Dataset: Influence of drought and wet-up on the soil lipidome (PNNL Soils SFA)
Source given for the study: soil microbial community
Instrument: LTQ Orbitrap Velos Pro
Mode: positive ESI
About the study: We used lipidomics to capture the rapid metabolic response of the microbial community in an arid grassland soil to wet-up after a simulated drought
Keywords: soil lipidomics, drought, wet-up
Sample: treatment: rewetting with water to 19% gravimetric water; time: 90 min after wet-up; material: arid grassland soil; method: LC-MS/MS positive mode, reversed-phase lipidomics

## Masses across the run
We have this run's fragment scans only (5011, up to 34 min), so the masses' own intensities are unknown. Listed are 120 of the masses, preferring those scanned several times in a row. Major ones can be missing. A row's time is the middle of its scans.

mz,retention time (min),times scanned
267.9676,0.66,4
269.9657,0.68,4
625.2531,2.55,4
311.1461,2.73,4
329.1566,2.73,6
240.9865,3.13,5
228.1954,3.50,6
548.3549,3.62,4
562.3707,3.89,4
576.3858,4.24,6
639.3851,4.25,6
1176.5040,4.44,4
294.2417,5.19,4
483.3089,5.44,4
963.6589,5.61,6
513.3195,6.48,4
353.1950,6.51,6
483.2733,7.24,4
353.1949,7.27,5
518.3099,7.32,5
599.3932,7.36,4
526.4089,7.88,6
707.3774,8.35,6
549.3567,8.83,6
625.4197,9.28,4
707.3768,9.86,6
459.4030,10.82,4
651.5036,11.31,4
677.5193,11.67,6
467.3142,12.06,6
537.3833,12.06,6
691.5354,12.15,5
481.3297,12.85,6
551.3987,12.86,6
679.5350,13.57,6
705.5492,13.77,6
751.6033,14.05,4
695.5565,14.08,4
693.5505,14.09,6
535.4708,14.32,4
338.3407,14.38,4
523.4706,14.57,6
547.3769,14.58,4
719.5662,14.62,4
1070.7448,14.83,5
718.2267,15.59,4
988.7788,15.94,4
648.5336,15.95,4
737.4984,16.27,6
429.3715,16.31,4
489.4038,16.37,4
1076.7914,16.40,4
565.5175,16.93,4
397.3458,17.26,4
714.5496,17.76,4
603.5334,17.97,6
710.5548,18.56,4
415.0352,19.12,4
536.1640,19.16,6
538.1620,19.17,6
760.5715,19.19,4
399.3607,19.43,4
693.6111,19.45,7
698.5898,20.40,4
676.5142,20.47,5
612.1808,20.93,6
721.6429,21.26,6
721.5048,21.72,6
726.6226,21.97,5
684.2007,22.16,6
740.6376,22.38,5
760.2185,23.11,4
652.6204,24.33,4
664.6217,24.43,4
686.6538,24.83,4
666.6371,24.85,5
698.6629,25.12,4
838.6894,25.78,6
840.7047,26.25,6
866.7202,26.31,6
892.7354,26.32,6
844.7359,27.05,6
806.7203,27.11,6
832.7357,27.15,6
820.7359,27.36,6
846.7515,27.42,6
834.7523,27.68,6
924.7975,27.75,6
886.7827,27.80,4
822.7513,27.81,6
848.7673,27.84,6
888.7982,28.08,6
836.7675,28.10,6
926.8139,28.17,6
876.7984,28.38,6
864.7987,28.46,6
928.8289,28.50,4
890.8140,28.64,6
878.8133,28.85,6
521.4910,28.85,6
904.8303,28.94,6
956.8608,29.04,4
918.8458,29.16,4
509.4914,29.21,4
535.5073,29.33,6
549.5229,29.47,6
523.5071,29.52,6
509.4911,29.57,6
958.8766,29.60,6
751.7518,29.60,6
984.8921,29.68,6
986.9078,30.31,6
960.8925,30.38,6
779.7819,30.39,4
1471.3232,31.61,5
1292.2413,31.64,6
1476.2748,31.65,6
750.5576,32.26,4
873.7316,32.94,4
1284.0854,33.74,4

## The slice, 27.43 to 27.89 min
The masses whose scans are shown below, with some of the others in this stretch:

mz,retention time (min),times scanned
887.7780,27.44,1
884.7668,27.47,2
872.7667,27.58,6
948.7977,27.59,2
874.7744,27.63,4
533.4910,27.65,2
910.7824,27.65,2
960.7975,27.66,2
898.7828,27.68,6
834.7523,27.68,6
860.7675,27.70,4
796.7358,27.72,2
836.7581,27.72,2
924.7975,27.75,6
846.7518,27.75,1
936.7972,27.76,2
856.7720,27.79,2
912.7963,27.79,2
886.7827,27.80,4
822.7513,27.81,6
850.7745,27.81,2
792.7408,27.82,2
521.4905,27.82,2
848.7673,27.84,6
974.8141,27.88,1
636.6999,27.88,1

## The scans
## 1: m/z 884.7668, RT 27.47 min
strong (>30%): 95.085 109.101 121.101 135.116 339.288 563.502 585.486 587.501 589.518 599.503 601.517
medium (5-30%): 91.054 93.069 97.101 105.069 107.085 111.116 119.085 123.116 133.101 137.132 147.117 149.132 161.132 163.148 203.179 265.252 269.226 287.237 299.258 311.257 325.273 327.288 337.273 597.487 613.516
Level 3: TG 53:5 | C56H98O6 | [M+NH4]+.
Annotated peaks:
  613.516 C40H69O4+
  601.517 C39H69O4+
  599.503 C39H67O4+
  597.487 C39H65O4+
  589.518 C38H69O4+
  587.501 C38H67O4+
  585.486 C38H65O4+
  563.502 C36H67O4+
  339.288 C21H39O3+
  337.273 C21H37O3+
  327.288 C20H39O3+
  325.273 C20H37O3+
  311.257 C19H35O3+
  299.258 C18H35O3+
  287.237 C20H31O+
  269.226 C20H29+
  265.252 C18H33O+
  203.179 C15H23+
  163.148 C12H19+
  161.132 C12H17+
  149.132 C11H17+
  147.117 C11H15+
  137.132 C10H17+
  135.116 C10H15+
  133.101 C10H13+
  123.116 C9H15+
  121.101 C9H13+
  119.085 C9H11+
  111.116 C8H15+
  109.101 C8H13+
  107.085 C8H11+
  105.069 C8H9+
  97.101 C7H13+
  95.085 C7H11+
  93.069 C7H9+
  91.054 C7H7+

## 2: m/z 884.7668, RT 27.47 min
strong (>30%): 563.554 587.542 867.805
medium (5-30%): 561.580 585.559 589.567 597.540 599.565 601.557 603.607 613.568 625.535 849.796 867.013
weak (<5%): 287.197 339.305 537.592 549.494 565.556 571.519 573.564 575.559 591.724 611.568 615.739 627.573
Ion formula probably C56H102NO6+.

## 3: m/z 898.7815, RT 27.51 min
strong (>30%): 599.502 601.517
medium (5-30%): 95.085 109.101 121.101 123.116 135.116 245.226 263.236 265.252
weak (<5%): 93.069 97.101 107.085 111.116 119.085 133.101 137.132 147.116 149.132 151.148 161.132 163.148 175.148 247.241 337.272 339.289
Level 3: TG 54:5 | C57H100O6 | [M+NH4]+.
Annotated peaks:
  601.517 C39H69O4+
  599.502 C39H67O4+
  337.272 C21H37O3+
  265.252 C18H33O+
  263.236 C18H31O+
  245.226 C18H29+
  163.148 C12H19+
  161.132 C12H17+
  149.132 C11H17+
  135.116 C10H15+
  123.116 C9H15+
  121.101 C9H13+
  109.101 C8H13+
  95.085 C7H11+

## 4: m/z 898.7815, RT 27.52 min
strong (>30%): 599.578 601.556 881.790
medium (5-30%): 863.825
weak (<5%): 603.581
Ion formula C57H104NO6+; adduct and structure open. A better scan would help confirm this.

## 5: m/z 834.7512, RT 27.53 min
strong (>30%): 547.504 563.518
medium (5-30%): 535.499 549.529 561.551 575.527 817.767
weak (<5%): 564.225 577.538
Ion formula C52H100NO6+; adduct and structure open. A better scan would help confirm this. Much of the strong signal is not assigned to this ion.

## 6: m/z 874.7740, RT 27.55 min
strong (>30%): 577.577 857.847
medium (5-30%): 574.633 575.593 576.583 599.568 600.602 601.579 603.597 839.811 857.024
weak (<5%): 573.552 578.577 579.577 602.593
Ion formula probably C55H102NO6+. The selected precursor is its M+2 isotope peak.

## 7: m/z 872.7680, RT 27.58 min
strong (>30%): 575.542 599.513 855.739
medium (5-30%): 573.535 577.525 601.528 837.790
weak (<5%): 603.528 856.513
Ion formula probably C55H102NO6+.

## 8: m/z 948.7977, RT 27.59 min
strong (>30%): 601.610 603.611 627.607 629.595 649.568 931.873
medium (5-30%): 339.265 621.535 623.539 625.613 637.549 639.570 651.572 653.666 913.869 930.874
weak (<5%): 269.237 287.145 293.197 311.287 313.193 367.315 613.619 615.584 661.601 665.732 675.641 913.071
Ion formula probably C61H106NO6+.

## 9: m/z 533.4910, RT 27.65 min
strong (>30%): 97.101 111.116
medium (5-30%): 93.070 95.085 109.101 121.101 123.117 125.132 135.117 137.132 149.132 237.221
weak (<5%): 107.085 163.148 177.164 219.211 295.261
Ion formula probably C35H65O3+.
Annotated peaks:
  237.221 C16H29O+
  219.211 C16H27+
  149.132 C11H17+
  137.132 C10H17+
  135.117 C10H15+
  125.132 C9H17+
  123.117 C9H15+
  121.101 C9H13+
  111.116 C8H15+
  109.101 C8H13+
  97.101 C7H13+
  95.085 C7H11+
  93.070 C7H9+

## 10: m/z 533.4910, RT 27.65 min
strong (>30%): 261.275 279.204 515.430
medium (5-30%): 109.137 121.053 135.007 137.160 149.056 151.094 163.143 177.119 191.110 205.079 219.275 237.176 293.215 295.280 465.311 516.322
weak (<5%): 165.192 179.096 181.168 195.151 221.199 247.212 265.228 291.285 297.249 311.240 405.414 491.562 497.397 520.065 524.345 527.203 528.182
Ion formula probably C35H65O3+. A better scan would help confirm this.

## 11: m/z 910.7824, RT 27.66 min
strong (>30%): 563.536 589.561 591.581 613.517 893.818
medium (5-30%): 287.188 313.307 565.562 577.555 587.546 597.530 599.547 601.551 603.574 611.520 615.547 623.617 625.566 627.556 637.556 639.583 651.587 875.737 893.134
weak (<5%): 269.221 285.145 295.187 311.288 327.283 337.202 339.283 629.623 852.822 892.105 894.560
Ion formula probably C58H104NO6+.

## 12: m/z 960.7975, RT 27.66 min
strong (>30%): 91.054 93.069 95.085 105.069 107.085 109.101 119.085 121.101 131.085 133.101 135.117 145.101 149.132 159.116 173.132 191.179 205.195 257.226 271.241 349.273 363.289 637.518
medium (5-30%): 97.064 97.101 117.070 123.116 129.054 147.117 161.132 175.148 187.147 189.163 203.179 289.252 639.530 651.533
Lipid: TG 59:9 (C62H102O6, [M+NH4]+). Only the total of carbons and double bonds is known.
Annotated peaks:
  651.533 C43H71O4+
  639.530 C42H71O4+
  637.518 C42H69O4+
  363.289 C23H39O3+
  349.273 C22H37O3+
  289.252 C20H33O+
  271.241 C20H31+
  257.226 C19H29+
  205.195 C15H25+
  203.179 C15H23+
  191.179 C14H23+
  189.163 C14H21+
  187.147 C14H19+
  175.148 C13H19+
  173.132 C13H17+
  161.132 C12H17+
  159.116 C12H15+
  149.132 C11H17+
  147.117 C11H15+
  145.101 C11H13+
  135.117 C10H15+
  133.101 C10H13+
  131.085 C10H11+
  129.054 C6H9O3+
  123.116 C9H15+
  121.101 C9H13+
  119.085 C9H11+
  117.070 C9H9+
  109.101 C8H13+
  107.085 C8H11+
  105.069 C8H9+
  97.101 C7H13+
  97.064 C6H9O+
  95.085 C7H11+
  93.069 C7H9+
  91.054 C7H7+

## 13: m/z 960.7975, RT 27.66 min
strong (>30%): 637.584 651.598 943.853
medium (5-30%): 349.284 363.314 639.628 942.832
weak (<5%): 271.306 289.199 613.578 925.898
Ion formula C62H106NO6+; adduct and structure open. A better scan would help confirm this.

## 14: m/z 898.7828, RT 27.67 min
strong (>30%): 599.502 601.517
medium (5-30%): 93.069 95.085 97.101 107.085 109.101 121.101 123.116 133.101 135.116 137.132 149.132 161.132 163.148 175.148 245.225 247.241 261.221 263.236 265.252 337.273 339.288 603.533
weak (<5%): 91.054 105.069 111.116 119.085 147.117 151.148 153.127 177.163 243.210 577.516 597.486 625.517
Lipid: TG 54:5 (C57H100O6, [M+NH4]+). Only the total of carbons and double bonds is known.
Annotated peaks:
  603.533 C39H71O4+
  601.517 C39H69O4+
  599.502 C39H67O4+
  339.288 C21H39O3+
  337.273 C21H37O3+
  265.252 C18H33O+
  263.236 C18H31O+
  261.221 C18H29O+
  247.241 C18H31+
  245.225 C18H29+
  243.210 C18H27+
  175.148 C13H19+
  163.148 C12H19+
  161.132 C12H17+
  151.148 C11H19+
  149.132 C11H17+
  147.117 C11H15+
  137.132 C10H17+
  135.116 C10H15+
  133.101 C10H13+
  123.116 C9H15+
  121.101 C9H13+
  109.101 C8H13+
  107.085 C8H11+
  97.101 C7H13+
  95.085 C7H11+
  93.069 C7H9+

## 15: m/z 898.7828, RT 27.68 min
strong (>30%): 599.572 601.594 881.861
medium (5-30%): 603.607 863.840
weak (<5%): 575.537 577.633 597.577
Ion formula probably C57H104NO6+. A better scan would help confirm this.

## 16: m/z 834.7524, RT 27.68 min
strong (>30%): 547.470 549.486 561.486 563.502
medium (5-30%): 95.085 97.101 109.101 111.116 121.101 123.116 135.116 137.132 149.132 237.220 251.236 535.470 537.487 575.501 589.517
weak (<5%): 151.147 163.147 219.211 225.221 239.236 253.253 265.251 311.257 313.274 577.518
triacylglycerol; TG 49:2; C52H96O6; [M+NH4]+.
Annotated peaks:
  589.517 C38H69O4+
  577.518 C37H69O4+
  575.501 C37H67O4+
  563.502 C36H67O4+
  561.486 C36H65O4+
  549.486 C35H65O4+
  547.470 C35H63O4+
  537.487 C34H65O4+
  535.470 C34H63O4+
  251.236 C17H31O+
  237.220 C16H29O+
  219.211 C16H27+
  149.132 C11H17+
  137.132 C10H17+
  135.116 C10H15+
  123.116 C9H15+
  121.101 C9H13+
  111.116 C8H15+
  109.101 C8H13+
  97.101 C7H13+
  95.085 C7H11+

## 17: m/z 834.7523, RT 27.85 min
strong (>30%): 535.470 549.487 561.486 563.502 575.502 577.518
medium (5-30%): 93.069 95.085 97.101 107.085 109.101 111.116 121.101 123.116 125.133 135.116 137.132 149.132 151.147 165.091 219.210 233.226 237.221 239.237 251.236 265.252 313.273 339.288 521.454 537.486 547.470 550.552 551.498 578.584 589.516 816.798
Ion formula C52H100NO6+; adduct and structure open.
Annotated peaks:
  589.516 C38H69O4+
  578.584 C38H76NO2+
  577.518 C37H69O4+
  575.502 C37H67O4+
  563.502 C36H67O4+
  561.486 C36H65O4+
  549.487 C35H65O4+
  547.470 C35H63O4+
  537.486 C34H65O4+
  535.470 C34H63O4+
  521.454 C33H61O4+
  339.288 C21H39O3+
  313.273 C19H37O3+
  265.252 C18H33O+
  251.236 C17H31O+
  239.237 C16H31O+
  237.221 C16H29O+
  233.226 C17H29+
  219.210 C16H27+
  165.091 C10H13O2+
  151.147 C11H19+
  149.132 C11H17+
  137.132 C10H17+
  135.116 C10H15+
  125.133 C9H17+
  123.116 C9H15+
  121.101 C9H13+
  111.116 C8H15+
  109.101 C8H13+
  107.085 C8H11+
  97.101 C7H13+
  95.085 C7H11+
  93.069 C7H9+

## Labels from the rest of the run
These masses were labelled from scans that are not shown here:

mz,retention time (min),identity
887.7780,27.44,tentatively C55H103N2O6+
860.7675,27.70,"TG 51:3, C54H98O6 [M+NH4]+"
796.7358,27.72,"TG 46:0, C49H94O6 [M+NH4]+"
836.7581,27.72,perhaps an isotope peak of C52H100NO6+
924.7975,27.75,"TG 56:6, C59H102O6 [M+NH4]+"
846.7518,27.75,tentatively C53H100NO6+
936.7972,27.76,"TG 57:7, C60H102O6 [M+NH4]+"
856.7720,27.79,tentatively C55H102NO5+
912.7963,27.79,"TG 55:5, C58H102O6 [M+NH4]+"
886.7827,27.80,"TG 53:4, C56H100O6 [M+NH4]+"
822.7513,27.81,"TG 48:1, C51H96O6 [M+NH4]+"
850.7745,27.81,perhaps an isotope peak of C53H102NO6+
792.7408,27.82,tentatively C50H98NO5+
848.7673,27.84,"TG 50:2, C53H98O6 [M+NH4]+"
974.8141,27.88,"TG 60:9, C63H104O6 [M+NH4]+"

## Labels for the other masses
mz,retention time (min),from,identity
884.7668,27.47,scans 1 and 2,"TG 53:5, C56H98O6 [M+NH4]+"
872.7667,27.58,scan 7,tentatively C55H102NO6+
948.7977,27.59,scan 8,tentatively C61H106NO6+
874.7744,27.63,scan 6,perhaps an isotope peak of C55H102NO6+
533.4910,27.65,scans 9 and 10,tentatively C35H65O3+
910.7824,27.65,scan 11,tentatively C58H104NO6+
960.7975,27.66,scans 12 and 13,"TG 59:9, C62H102O6 [M+NH4]+"
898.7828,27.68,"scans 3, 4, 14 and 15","TG 54:5, C57H100O6 [M+NH4]+"
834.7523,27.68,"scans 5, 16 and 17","TG 49:2, C52H96O6 [M+NH4]+"
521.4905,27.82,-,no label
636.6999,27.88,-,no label